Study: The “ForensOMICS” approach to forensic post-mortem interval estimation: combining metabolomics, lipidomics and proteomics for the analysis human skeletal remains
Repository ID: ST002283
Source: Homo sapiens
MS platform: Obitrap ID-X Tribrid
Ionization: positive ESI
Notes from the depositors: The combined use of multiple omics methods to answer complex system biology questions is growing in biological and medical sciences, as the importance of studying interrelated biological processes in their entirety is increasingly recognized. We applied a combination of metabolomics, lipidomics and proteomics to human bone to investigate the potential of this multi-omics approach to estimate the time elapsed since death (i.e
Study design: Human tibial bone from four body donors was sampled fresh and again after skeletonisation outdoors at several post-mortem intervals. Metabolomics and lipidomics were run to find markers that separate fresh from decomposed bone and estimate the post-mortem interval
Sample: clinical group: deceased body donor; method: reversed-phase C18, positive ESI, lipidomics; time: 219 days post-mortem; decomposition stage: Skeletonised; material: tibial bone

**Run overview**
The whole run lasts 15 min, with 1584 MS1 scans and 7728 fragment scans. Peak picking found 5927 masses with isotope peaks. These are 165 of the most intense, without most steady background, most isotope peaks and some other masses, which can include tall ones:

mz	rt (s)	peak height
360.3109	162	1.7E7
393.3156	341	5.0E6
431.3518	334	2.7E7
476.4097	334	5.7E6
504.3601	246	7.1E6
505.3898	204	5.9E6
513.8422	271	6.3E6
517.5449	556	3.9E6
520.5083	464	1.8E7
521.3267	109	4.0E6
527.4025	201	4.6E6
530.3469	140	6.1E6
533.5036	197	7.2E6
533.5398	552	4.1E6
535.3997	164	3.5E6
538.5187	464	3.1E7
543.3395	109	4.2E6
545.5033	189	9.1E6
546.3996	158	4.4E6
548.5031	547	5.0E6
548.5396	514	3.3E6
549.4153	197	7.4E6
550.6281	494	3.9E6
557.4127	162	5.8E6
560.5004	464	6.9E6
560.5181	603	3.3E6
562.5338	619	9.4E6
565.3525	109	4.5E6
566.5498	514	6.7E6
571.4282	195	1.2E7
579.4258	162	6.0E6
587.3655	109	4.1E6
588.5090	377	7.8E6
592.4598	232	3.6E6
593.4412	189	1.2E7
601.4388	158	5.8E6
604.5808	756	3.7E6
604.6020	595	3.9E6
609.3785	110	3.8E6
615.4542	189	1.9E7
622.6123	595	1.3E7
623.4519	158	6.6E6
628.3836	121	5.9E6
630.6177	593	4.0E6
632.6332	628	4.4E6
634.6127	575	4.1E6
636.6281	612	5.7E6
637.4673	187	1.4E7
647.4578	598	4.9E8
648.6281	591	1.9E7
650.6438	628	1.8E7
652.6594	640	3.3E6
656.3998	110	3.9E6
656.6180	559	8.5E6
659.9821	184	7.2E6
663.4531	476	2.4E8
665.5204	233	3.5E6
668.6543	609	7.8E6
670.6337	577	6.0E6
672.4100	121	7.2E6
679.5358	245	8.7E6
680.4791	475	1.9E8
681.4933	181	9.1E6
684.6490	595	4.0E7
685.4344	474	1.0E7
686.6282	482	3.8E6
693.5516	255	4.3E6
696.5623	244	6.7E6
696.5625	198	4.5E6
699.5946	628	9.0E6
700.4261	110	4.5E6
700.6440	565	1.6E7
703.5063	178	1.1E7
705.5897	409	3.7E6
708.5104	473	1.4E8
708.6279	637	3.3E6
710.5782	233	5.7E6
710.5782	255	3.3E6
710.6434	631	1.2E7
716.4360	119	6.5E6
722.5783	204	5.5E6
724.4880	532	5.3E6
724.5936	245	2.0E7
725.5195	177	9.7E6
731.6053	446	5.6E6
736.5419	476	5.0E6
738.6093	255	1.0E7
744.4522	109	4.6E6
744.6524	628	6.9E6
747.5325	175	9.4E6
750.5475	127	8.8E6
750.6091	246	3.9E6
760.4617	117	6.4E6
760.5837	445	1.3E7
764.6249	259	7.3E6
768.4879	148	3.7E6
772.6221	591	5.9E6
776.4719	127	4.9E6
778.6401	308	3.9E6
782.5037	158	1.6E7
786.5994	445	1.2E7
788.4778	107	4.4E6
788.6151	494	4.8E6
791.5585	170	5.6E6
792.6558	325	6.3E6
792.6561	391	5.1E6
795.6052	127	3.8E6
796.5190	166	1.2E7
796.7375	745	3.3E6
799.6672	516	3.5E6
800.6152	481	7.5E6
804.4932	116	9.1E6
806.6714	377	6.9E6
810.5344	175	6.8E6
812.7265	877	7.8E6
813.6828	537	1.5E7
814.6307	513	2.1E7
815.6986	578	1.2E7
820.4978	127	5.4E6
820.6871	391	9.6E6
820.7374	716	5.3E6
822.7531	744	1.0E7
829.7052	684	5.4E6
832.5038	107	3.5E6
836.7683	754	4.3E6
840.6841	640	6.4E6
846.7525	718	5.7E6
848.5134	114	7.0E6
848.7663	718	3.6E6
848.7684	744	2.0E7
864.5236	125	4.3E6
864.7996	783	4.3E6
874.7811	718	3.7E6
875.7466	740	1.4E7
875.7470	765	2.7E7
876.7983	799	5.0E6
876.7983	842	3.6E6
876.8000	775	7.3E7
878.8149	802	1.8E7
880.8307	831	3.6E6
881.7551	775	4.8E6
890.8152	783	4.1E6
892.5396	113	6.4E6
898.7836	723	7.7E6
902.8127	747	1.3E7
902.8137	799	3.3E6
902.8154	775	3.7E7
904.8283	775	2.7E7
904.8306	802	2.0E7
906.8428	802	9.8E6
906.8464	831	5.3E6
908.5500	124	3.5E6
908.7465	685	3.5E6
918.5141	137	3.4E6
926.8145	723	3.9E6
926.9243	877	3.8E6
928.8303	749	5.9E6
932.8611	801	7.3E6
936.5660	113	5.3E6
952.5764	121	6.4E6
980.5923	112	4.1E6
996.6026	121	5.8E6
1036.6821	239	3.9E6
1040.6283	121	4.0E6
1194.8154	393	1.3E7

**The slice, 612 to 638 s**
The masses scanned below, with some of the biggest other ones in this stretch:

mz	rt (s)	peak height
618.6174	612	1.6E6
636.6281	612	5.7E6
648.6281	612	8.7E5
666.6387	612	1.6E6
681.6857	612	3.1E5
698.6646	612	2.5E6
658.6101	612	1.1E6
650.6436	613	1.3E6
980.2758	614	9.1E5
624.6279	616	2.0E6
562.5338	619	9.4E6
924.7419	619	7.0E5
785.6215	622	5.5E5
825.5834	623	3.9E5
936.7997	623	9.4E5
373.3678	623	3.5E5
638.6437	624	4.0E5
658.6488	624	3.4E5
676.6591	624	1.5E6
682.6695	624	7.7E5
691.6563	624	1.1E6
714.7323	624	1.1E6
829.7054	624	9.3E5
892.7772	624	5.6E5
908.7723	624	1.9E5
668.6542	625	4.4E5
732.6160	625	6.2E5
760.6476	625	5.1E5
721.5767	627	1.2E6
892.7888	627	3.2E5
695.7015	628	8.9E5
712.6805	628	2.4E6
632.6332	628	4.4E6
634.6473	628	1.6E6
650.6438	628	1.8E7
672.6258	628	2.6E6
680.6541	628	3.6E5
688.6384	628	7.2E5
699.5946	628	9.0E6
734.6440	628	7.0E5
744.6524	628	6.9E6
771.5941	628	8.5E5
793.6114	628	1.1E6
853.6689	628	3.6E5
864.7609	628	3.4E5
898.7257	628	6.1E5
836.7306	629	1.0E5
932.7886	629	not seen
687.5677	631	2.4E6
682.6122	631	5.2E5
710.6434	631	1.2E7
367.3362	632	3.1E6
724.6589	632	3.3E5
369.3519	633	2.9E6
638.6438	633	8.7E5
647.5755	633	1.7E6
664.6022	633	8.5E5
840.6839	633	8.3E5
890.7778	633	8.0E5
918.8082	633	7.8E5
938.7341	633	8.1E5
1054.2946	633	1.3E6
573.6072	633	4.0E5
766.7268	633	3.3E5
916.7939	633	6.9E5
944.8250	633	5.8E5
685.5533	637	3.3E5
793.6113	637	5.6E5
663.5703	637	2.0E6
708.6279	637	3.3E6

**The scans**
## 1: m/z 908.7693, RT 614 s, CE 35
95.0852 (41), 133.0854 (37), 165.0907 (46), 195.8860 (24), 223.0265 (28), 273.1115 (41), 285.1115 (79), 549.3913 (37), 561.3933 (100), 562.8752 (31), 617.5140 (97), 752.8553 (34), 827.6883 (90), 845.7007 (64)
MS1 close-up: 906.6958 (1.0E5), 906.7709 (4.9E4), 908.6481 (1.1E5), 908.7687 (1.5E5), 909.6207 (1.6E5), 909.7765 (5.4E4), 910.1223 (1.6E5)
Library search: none. Formula: undetermined. Low-mass fragments fit 165.0907 C10H13O2+, 95.0852 C7H11+.

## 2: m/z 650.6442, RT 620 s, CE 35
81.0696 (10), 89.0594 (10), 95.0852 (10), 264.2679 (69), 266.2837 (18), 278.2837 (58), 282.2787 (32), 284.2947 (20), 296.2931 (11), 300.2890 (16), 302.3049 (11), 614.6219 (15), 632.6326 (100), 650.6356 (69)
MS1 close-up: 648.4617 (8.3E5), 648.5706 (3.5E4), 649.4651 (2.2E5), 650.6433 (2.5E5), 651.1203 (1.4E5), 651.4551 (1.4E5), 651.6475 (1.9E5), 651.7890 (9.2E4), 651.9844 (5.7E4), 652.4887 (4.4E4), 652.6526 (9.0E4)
ceramide; Cer 42:1;O2; C42H83NO3; [M+H]+.
Fragment ions:
  81.0696 C6H9+
  95.0852 C7H11+
  264.2679 C18H34N+
  266.2837 C18H36N+
  278.2837 C19H36N+
  282.2787 C18H36NO+
  284.2947 C18H38NO+
  296.2931 C19H38NO+
  300.2890 C18H38NO2+
  302.3049 C18H40NO2+
  614.6219 C42H80NO+ (loss of 2 H2O)
  632.6326 C42H82NO2+ (loss of H2O)
  650.6356 C42H84NO3+ (precursor)

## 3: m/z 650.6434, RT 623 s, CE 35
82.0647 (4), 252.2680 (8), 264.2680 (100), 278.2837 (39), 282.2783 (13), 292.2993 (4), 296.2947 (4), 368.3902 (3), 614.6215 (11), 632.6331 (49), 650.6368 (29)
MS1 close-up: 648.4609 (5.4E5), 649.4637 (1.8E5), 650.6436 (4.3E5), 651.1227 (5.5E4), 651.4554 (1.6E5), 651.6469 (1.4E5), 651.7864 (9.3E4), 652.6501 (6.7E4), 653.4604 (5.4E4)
Lipid: Cer 42:1;O2 (C42H83NO3, [M+H]+).
Fragment ions:
  82.0647 C5H8N+
  252.2680 C17H34N+
  264.2680 C18H34N+
  278.2837 C19H36N+
  282.2783 C18H36NO+
  296.2947 C19H38NO+
  614.6215 C42H80NO+ (loss of 2 H2O)
  632.6331 C42H82NO2+ (loss of H2O)
  650.6368 C42H84NO3+ (precursor)

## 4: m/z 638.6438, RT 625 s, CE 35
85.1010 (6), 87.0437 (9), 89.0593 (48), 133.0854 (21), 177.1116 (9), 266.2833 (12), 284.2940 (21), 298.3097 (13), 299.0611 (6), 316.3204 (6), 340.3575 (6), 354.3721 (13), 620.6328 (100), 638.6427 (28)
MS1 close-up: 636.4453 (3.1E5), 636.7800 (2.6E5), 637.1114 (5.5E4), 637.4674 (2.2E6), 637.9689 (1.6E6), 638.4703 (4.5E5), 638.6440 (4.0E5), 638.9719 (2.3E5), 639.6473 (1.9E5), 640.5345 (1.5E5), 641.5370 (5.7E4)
Ion C41H84NO3+, likely [M+H]+ of C41H83NO3; structure open. (p = 0.97).
Fragment ions:
  85.1010 C6H13+
  87.0437 C4H7O2+
  266.2833 C18H36N+
  284.2940 C18H38NO+
  298.3097 C19H40NO+
  316.3204 C19H42NO2+
  340.3575 C22H46NO+
  354.3721 C23H48NO+
  620.6328 C41H82NO2+ (loss of H2O)
  638.6427 C41H84NO3+ (precursor)

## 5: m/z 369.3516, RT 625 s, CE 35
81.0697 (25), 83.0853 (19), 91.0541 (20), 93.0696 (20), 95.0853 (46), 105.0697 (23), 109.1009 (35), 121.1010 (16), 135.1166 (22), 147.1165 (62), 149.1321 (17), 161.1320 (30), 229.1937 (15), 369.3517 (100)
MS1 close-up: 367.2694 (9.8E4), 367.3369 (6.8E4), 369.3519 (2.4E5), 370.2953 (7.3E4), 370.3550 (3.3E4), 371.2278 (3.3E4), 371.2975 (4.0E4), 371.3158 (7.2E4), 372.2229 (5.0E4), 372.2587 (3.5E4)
Ion formula C27H45+; adduct and structure open. (p = 1.00).
Fragment ions:
  81.0697 C6H9+
  83.0853 C6H11+
  91.0541 C7H7+
  93.0696 C7H9+
  95.0853 C7H11+
  105.0697 C8H9+
  109.1009 C8H13+
  121.1010 C9H13+
  135.1166 C10H15+
  147.1165 C11H15+
  149.1321 C11H17+
  161.1320 C12H17+
  229.1937 C17H25+ (loss of C10H20)
  369.3517 C27H45+ (precursor)

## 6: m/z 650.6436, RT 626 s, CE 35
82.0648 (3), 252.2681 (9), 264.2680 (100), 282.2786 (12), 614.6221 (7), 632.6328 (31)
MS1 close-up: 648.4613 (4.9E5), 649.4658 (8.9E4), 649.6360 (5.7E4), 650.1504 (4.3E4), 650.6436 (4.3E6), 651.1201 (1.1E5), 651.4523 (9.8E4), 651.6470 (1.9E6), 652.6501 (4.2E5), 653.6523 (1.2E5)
[M+H]+ of Cer 18:1;O2/24:0, C42H83NO3 (rule-based lipid annotation).
Fragment ions:
  252.2681 C17H34N+
  264.2680 C18H34N+
  282.2786 C18H36NO+
  614.6221 C42H80NO+ (loss of 2 H2O)
  632.6328 C42H82NO2+ (loss of H2O)

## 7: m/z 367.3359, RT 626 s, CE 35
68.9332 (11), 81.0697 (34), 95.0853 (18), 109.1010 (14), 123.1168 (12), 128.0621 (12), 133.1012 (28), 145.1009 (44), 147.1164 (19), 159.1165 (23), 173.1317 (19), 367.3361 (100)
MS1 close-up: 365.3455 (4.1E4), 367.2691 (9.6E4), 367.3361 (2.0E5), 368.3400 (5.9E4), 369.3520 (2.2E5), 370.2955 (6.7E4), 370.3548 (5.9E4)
Ion formula C27H43+; adduct and structure open. (p = 1.00).
Fragment ions:
  81.0697 C6H9+
  95.0853 C7H11+
  109.1010 C8H13+
  123.1168 C9H15+
  128.0621 C10H8+•
  145.1009 C11H13+
  147.1164 C11H15+
  159.1165 C12H15+
  173.1317 C13H17+ (loss of C14H26)
  367.3361 C27H43+ (precursor)

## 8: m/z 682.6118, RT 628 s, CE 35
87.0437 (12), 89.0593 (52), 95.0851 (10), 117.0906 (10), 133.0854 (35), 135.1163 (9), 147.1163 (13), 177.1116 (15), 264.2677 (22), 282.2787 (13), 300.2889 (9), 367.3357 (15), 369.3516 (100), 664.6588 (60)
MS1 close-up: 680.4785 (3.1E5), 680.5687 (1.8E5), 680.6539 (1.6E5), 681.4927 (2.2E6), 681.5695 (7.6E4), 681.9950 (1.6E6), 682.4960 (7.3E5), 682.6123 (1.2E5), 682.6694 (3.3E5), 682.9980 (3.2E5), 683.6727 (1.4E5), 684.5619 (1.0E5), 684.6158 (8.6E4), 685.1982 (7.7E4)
Ion formula C45H80NO3+; adduct and structure open. (p = 0.95).
Fragment ions:
  87.0437 C4H7O2+
  95.0851 C7H11+
  117.0906 C6H13O2+
  135.1163 C10H15+
  147.1163 C11H15+
  264.2677 C18H34N+
  282.2787 C18H36NO+
  300.2889 C18H38NO2+
  367.3357 C27H43+
  369.3516 C27H45+

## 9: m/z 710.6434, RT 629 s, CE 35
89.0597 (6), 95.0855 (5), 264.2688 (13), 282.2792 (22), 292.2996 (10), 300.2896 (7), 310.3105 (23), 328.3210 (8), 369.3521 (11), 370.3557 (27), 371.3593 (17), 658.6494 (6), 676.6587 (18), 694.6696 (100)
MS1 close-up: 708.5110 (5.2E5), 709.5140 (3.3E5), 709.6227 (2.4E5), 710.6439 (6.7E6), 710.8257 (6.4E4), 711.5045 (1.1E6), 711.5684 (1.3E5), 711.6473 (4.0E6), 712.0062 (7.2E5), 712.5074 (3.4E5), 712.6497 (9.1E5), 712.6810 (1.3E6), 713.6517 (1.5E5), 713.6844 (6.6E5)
Tentative composition C47H84NO3+. This scan alone may not settle the call. Some main peaks are unassigned, so the spectrum may be mixed.

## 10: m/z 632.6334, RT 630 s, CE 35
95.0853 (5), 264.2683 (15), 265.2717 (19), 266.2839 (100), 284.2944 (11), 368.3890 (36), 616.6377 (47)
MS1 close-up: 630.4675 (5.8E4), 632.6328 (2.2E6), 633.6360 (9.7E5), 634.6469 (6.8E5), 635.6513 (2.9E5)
Appears at about the same time as scan 3, which has this ion among its fragments, so it may be a piece formed before the scan. Without that clue: Ion C42H82NO2+, likely [M+H-H2O]+ of C42H83NO3; structure open. (p = 0.92).
Fragment ions:
  95.0853 C7H11+
  264.2683 C18H34N+
  266.2839 C18H36N+
  284.2944 C18H38NO+
  368.3890 C24H50NO+

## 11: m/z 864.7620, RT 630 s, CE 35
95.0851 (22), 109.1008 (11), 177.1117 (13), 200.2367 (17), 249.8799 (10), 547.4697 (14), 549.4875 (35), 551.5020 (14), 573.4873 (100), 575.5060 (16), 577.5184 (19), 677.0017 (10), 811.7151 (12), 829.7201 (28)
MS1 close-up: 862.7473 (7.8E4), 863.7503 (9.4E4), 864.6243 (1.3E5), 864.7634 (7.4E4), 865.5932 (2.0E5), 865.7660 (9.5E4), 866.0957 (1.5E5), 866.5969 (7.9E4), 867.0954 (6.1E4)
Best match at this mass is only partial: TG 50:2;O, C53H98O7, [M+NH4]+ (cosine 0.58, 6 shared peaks). Formula: undetermined. Low-mass fragments fit 109.1008 C8H13+, 95.0851 C7H11+. The spectrum may be mixed.

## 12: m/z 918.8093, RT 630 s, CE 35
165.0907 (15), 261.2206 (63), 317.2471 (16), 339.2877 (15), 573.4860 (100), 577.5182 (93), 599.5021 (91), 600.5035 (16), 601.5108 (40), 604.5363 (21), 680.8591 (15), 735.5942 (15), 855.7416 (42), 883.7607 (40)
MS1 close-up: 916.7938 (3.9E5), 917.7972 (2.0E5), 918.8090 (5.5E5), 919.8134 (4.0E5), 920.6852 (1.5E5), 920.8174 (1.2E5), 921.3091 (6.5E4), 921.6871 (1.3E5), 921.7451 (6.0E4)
Ion C57H108NO7+, likely [M+NH4]+ of C57H104O7; structure open. (p = 0.83).
Fragment ions:
  165.0907 C10H13O2+
  261.2206 C18H29O+
  317.2471 C21H33O2+
  339.2877 C21H39O3+
  573.4860 C37H65O4+
  577.5182 C37H69O4+
  855.7416 C55H99O6+

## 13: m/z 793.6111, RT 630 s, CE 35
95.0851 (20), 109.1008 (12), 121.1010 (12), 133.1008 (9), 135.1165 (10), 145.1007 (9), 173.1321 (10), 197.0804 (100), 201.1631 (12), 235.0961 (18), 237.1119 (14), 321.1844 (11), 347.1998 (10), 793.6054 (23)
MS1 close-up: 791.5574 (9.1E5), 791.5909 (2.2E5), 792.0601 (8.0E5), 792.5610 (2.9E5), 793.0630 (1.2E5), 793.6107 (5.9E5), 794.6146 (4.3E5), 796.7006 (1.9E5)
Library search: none. Formula: undetermined. Low-mass fragments fit 173.1321 C13H17+, 145.1007 C11H13+, 135.1165 C10H15+, 121.1010 C9H13+, 109.1008 C8H13+, 95.0851 C7H11+.

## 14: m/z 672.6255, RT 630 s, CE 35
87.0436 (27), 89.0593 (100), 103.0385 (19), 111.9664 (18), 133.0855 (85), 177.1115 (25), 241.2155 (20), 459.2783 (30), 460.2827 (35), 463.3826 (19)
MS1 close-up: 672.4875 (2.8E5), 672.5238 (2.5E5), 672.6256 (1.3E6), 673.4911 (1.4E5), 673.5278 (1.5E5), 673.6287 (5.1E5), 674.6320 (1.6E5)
Appears at about the same time as scan 2, and the two masses fit one molecule, C42H83NO3, as [M+H]+ there and [M+Na]+ here. Lipid Cer 42:1;O2 (C42H83NO3, [M+Na]+); chains and positions are not fixed. This ion alone may not settle the call. (p = 0.91).
Fragment ions:
  87.0436 C4H7O2+
  103.0385 C4H7O3+
  241.2155 C15H29O2+

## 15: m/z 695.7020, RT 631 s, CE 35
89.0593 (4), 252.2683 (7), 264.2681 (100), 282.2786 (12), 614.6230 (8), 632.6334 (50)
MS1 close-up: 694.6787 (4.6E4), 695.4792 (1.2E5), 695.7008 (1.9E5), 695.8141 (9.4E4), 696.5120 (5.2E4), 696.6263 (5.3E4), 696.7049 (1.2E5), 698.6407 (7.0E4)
Ion C44H91N2O3+, likely [M+NH4]+ of C44H87NO3; structure open. (p = 0.76) The spectrum may be mixed.
Fragment ions:
  252.2683 C17H34N+
  264.2681 C18H34N+
  282.2786 C18H36NO+
  614.6230 C42H80NO+
  632.6334 C42H82NO2+

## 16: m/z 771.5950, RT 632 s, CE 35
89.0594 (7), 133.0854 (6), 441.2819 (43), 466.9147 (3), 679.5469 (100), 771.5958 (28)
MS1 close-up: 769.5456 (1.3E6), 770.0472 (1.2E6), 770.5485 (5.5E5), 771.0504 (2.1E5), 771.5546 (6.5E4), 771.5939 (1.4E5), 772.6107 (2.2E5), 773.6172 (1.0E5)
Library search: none. Formula: undetermined. Low-mass fragments fit 89.0594 C4H9O2+. The spectrum may be mixed.

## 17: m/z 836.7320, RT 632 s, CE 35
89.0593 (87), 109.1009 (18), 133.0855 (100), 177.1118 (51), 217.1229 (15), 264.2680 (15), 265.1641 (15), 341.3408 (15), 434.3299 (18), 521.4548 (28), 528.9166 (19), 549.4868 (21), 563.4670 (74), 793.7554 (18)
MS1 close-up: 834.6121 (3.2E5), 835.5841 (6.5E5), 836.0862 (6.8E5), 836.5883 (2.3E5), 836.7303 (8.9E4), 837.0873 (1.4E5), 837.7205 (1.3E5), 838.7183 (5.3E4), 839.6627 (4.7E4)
Tentative composition C51H98NO7+. (p = 0.51) The spectrum may be mixed.
Fragment ions:
  109.1009 C8H13+
  264.2680 C18H34N+
  265.1641 C12H25O6+
  341.3408 C22H45O2+
  521.4548 C33H61O4+
  549.4868 C35H65O4+
  563.4670 C35H63O5+

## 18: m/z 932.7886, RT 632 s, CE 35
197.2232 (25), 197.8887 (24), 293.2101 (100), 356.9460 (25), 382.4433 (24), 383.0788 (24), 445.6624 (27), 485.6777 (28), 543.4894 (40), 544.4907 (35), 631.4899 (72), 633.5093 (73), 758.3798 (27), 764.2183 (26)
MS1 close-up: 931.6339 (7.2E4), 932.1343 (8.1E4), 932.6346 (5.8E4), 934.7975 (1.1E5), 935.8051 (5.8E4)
Ion formula C57H106NO8+; adduct and structure open. This scan alone may not settle the call.

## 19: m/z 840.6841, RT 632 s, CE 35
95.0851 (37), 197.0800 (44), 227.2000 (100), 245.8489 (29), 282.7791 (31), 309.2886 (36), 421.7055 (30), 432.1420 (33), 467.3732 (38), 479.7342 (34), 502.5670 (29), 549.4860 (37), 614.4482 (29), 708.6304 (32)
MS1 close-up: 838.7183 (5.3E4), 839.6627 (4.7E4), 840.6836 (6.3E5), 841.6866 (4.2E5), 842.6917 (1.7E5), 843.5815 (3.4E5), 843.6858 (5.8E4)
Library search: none. Formula: undetermined. Low-mass fragments fit 95.0851 C7H11+.

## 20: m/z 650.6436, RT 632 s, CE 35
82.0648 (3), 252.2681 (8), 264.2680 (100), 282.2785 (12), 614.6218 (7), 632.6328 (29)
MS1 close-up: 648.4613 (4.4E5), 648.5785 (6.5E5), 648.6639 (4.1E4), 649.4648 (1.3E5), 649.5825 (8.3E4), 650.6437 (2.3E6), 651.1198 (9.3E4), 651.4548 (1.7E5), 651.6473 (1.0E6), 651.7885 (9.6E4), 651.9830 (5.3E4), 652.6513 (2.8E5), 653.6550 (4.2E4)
ceramide; Cer 18:1;O2/24:0; C42H83NO3; [M+H]+.
Fragment ions:
  252.2681 C17H34N+
  264.2680 C18H34N+
  282.2785 C18H36NO+
  614.6218 C42H80NO+ (loss of 2 H2O)
  632.6328 C42H82NO2+ (loss of H2O)

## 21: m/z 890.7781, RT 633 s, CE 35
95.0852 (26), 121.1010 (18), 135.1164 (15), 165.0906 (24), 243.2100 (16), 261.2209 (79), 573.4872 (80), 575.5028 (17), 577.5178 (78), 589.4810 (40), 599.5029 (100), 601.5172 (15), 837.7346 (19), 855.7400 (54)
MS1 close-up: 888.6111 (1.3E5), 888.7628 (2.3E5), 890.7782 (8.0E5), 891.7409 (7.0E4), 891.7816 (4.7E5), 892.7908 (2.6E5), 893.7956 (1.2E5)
Ion formula C55H104NO7+; adduct and structure open. (p = 0.96).
Fragment ions:
  95.0852 C7H11+
  121.1010 C9H13+
  135.1164 C10H15+
  165.0906 C10H13O2+
  243.2100 C18H27+
  261.2209 C18H29O+
  573.4872 C37H65O4+
  575.5028 C37H67O4+
  577.5178 C37H69O4+
  589.4810 C37H65O5+
  601.5172 C39H69O4+
  855.7400 C55H99O6+ (loss of H2O + NH3)

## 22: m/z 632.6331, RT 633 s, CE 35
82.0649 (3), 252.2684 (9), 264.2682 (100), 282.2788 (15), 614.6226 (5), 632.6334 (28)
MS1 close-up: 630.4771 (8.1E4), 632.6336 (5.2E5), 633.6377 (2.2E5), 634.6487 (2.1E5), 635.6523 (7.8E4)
Comes out with scan 3, which has this ion among its fragments, so it may be a piece formed before the scan. From this scan alone: Ion formula C42H82NO2+; adduct and structure open. (p = 1.00).
Fragment ions:
  252.2684 C17H34N+
  264.2682 C18H34N+
  282.2788 C18H36NO+
  614.6226 C42H80NO+ (loss of H2O)
  632.6334 C42H82NO2+ (precursor)

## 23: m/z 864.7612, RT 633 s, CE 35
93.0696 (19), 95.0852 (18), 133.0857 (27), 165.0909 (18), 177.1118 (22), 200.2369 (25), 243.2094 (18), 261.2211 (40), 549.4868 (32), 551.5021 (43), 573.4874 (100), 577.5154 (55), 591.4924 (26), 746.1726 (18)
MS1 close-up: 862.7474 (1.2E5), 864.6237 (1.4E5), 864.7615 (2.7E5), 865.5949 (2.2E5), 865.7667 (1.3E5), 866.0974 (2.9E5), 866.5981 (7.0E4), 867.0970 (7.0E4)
Ion formula C53H102NO7+; adduct and structure open. This scan alone may not settle the call. (p = 0.97).
Fragment ions:
  93.0696 C7H9+
  95.0852 C7H11+
  165.0909 C10H13O2+
  200.2369 C13H30N+
  243.2094 C18H27+
  261.2211 C18H29O+
  549.4868 C35H65O4+
  551.5021 C35H67O4+
  577.5154 C37H69O4+

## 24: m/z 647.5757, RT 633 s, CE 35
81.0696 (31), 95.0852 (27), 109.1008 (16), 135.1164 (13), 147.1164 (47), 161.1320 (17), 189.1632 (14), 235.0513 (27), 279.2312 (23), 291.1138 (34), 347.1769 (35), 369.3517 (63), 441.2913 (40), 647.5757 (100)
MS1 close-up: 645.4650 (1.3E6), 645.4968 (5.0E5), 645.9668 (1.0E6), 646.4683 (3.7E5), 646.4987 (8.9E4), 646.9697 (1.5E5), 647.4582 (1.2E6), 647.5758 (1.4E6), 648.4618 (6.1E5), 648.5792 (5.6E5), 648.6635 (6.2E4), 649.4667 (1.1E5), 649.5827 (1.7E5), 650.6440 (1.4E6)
Tentatively the lipid CE 18:3 (C45H74O2, [M+H]+). This ion alone may not settle the call. (p = 0.54).
Fragment ions:
  81.0696 C6H9+
  95.0852 C7H11+
  109.1008 C8H13+
  135.1164 C10H15+
  147.1164 C11H15+
  161.1320 C12H17+
  189.1632 C14H21+
  279.2312 C18H31O2+
  369.3517 C27H45+
  647.5757 C45H75O2+ (precursor)

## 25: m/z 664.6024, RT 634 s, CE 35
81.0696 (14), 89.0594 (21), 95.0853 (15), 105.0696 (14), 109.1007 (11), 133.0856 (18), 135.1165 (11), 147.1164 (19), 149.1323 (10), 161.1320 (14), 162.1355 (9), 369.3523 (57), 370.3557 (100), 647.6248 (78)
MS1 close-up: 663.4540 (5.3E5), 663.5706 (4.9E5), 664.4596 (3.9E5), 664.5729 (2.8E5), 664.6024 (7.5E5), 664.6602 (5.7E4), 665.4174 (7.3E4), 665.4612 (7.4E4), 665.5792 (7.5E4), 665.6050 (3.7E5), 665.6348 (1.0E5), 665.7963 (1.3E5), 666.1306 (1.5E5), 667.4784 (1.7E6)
CE 18:3, C45H74O2, [M+NH4]+; cholesteryl ester by its class-specific fragments.
Fragment ions:
  81.0696 C6H9+
  95.0853 C7H11+
  105.0696 C8H9+
  109.1007 C8H13+
  135.1165 C10H15+
  147.1164 C11H15+
  149.1323 C11H17+
  161.1320 C12H17+

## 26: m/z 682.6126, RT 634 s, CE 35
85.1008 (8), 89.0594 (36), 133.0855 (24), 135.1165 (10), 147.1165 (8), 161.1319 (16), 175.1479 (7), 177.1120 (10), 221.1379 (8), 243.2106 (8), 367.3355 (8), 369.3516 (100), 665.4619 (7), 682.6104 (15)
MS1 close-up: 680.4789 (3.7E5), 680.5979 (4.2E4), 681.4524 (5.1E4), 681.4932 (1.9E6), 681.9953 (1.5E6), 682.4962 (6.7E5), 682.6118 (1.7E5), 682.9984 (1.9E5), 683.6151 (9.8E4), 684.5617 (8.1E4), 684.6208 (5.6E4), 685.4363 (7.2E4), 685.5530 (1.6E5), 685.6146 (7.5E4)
Likely the lipid CE 18:2;O (C45H76O3, [M+NH4]+). (p = 0.85) The spectrum may be mixed.
Fragment ions:
  85.1008 C6H13+
  135.1165 C10H15+
  147.1165 C11H15+
  161.1319 C12H17+
  175.1479 C13H19+
  243.2106 C18H27+
  367.3355 C27H43+
  369.3516 C27H45+
  682.6104 C45H80NO3+ (precursor)

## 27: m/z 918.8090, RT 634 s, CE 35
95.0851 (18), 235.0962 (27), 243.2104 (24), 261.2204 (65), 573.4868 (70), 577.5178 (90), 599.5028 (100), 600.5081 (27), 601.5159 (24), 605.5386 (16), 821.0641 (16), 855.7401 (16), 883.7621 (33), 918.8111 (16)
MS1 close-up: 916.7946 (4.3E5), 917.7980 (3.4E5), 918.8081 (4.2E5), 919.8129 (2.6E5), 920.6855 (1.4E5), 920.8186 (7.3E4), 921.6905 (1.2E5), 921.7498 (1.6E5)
Tentative composition C57H108NO7+. (p = 0.86).
Fragment ions:
  95.0851 C7H11+
  235.0962 C13H15O4+
  243.2104 C18H27+
  261.2204 C18H29O+
  573.4868 C37H65O4+
  577.5178 C37H69O4+
  601.5159 C39H69O4+
  855.7401 C55H99O6+
  918.8111 C57H108NO7+ (precursor)

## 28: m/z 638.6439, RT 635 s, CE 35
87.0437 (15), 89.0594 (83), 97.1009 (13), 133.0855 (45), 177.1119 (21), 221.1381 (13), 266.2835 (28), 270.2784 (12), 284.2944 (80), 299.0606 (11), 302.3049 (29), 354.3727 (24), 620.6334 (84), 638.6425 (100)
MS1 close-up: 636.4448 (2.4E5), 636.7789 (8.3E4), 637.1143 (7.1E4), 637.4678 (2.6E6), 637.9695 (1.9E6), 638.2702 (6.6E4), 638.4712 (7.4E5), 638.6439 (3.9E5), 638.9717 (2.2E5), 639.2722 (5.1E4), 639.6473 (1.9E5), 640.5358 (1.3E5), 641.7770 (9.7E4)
Ion C41H84NO3+, likely [M+H]+ of C41H83NO3; structure open. (p = 0.97). Likely class: Sphingolipids.
Fragment ions:
  87.0437 C4H7O2+
  97.1009 C7H13+
  266.2835 C18H36N+
  270.2784 C17H36NO+
  284.2944 C18H38NO+
  302.3049 C18H40NO2+
  354.3727 C23H48NO+
  620.6334 C41H82NO2+ (loss of H2O)
  638.6425 C41H84NO3+ (precursor)

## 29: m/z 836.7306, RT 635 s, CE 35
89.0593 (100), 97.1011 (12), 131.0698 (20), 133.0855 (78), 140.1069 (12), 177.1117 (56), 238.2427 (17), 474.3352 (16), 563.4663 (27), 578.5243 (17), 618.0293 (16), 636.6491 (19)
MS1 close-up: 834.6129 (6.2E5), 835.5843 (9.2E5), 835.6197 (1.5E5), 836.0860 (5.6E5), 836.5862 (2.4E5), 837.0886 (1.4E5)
Tentative composition C51H98NO7+.
Fragment ions:
  97.1011 C7H13+
  131.0698 C6H11O3+
  563.4663 C35H63O5+

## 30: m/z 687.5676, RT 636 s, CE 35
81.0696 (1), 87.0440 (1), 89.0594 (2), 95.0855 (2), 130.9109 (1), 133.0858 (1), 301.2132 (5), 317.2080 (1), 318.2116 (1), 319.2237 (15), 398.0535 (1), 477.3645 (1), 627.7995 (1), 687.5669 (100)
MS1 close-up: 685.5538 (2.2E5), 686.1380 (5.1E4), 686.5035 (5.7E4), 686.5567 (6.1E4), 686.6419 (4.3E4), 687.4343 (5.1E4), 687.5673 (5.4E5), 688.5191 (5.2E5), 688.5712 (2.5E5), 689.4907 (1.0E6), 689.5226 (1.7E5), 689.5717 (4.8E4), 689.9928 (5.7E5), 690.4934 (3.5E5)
Appears at about the same time as scan 26, and together they fit one molecule, C45H76O3, as [M+NH4]+ there and [M+Na]+ here. So this ion is probably C45H76NaO3+.
Fragment ions:
  81.0696 C6H9+
  87.0440 C4H7O2+
  95.0855 C7H11+
  301.2132 C18H30NaO2+
  317.2080 C18H30NaO3+
  319.2237 C18H32NaO3+
  687.5669 C45H76NaO3+ (precursor)

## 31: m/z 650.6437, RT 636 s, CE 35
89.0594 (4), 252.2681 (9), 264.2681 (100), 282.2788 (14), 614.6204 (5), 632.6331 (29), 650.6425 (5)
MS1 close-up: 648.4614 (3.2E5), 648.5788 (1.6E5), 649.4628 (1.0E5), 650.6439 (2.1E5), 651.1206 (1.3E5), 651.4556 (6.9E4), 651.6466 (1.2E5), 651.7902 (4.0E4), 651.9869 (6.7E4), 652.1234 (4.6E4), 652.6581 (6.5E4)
The fragments point to ceramide: Cer 18:1;O2/24:0, C42H83NO3, [M+H]+.
Fragment ions:
  252.2681 C17H34N+
  264.2681 C18H34N+
  282.2788 C18H36NO+
  614.6204 C42H80NO+ (loss of 2 H2O)
  632.6331 C42H82NO2+ (loss of H2O)
  650.6425 C42H84NO3+ (precursor)

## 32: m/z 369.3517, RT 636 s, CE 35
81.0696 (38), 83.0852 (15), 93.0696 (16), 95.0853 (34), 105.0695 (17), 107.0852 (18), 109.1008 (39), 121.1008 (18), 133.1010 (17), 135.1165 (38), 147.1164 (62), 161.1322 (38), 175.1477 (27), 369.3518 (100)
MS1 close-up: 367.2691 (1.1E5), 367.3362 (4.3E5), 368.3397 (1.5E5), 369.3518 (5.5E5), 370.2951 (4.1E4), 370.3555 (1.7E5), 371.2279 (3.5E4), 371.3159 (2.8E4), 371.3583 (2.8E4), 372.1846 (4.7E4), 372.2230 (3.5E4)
Ion formula C27H45+; adduct and structure open. (p = 1.00).
Fragment ions:
  81.0696 C6H9+
  83.0852 C6H11+
  93.0696 C7H9+
  95.0853 C7H11+
  105.0695 C8H9+
  107.0852 C8H11+
  109.1008 C8H13+
  121.1008 C9H13+
  135.1165 C10H15+
  147.1164 C11H15+
  161.1322 C12H17+
  175.1477 C13H19+ (loss of C14H26)
  369.3518 C27H45+ (precursor)

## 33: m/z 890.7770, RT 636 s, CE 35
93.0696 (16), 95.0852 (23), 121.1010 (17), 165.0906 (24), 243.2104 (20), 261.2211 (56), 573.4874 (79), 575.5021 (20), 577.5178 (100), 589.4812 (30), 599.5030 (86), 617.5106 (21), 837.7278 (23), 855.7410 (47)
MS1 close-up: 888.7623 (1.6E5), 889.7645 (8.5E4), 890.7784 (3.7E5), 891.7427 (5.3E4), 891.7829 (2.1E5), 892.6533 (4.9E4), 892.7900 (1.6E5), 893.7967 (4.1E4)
Ion C55H104NO7+, likely [M+NH4]+ of C55H100O7; structure open. (p = 0.92).
Fragment ions:
  93.0696 C7H9+
  95.0852 C7H11+
  121.1010 C9H13+
  165.0906 C10H13O2+
  243.2104 C18H27+
  261.2211 C18H29O+
  573.4874 C37H65O4+
  575.5021 C37H67O4+
  577.5178 C37H69O4+
  589.4812 C37H65O5+
  617.5106 C39H69O5+
  837.7278 C55H97O5+ (loss of 2 H2O + NH3)
  855.7410 C55H99O6+ (loss of H2O + NH3)

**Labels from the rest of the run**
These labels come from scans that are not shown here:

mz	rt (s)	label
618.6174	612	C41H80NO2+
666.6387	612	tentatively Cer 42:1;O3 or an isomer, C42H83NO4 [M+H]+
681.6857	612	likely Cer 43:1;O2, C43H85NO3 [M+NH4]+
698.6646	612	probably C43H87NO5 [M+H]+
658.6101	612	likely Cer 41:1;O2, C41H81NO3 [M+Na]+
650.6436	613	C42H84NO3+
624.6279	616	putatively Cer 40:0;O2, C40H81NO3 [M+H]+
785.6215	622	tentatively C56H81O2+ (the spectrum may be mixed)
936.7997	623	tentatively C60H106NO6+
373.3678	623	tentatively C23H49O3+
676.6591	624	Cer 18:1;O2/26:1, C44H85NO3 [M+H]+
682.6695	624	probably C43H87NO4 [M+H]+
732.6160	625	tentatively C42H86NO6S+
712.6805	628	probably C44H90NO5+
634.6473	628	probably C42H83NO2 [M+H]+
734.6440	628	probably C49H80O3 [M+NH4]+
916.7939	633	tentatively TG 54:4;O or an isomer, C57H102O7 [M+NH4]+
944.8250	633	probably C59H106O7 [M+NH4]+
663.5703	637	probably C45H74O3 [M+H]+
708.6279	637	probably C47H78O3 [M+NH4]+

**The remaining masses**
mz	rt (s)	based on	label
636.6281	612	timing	probably [M+H]+ of the molecule that gives 658.6101 (likely Cer 41:1;O2)
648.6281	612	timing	probably [M+H-H2O]+ of the molecule that gives 666.6387 (tentatively Cer 42:1;O3 or an isomer)
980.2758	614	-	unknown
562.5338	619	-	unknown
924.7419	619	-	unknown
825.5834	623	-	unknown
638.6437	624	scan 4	probably C41H83NO3 [M+H]+
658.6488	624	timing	probably [M+H-H2O]+ of the molecule that gives 676.6591 (Cer 18:1;O2/26:1)
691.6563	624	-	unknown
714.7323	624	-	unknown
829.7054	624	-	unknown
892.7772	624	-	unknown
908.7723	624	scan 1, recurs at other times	unknown (perhaps background, or a peak's tail)
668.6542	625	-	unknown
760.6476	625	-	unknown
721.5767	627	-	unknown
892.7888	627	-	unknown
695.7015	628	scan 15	probably C44H87NO3 [M+NH4]+ (the spectrum may be mixed)
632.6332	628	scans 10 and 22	probably C42H83NO3 [M+H-H2O]+
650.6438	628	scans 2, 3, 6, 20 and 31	Cer 42:1;O2, C42H83NO3 [M+H]+
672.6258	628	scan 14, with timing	probably [M+Na]+ of the molecule that gives 650.6438 (Cer 42:1;O2)
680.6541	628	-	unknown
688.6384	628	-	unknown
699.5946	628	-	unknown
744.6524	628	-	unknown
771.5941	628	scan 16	unknown
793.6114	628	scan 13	unknown
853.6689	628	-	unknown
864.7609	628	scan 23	probably C53H102NO7+
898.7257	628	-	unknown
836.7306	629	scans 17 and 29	tentatively C51H98NO7+ (the spectrum may be mixed)
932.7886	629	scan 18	probably C57H106NO8+ (not in the survey scan, so doubtful)
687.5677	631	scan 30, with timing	probably [M+Na]+ of the molecule that gives 682.6122 (likely CE 18:2;O)
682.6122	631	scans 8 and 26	likely CE 18:2;O, C45H76O3 [M+NH4]+ (the spectrum may be mixed)
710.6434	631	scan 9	tentatively C47H84NO3+ (the spectrum may be mixed)
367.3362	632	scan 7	C27H43+
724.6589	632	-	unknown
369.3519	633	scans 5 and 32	C27H45+
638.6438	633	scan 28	probably C41H83NO3 [M+H]+
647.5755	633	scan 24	tentatively CE 18:3, C45H74O2 [M+H]+
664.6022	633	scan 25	CE 18:3, C45H74O2 [M+NH4]+
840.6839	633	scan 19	unknown
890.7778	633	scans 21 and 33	probably C55H100O7 [M+NH4]+
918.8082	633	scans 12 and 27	probably C57H104O7 [M+NH4]+
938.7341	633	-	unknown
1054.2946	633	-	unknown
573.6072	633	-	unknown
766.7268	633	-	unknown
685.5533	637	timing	probably [M+Na]+ of the molecule that gives 663.5703 (C45H74O3)
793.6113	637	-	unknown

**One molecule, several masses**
- At 612 s, 2 masses probably come from one molecule, tentatively Cer 42:1;O3 or an isomer (C42H83NO4): 666.6387 [M+H]+ and 648.6281 [M+H-H2O]+.
- At 612 s, 2 masses probably come from one molecule, likely Cer 41:1;O2 (C41H81NO3): 658.6101 [M+Na]+ and 636.6281 [M+H]+.
- At 624 s, 2 masses probably come from one molecule, Cer 18:1;O2/26:1 (C44H85NO3): 676.6591 [M+H]+ and 658.6488 [M+H-H2O]+.
- At 628 s, 2 masses probably come from one molecule, Cer 42:1;O2 (C42H83NO3): 650.6438 [M+H]+ and 672.6258 [M+Na]+.
- At 631 s, 2 masses probably come from one molecule, likely CE 18:2;O (C45H76O3): 682.6122 [M+NH4]+ and 687.5677 [M+Na]+.
- At 637 s, 2 masses probably come from one molecule, C45H74O3: 663.5703 [M+H]+ and 685.5533 [M+Na]+.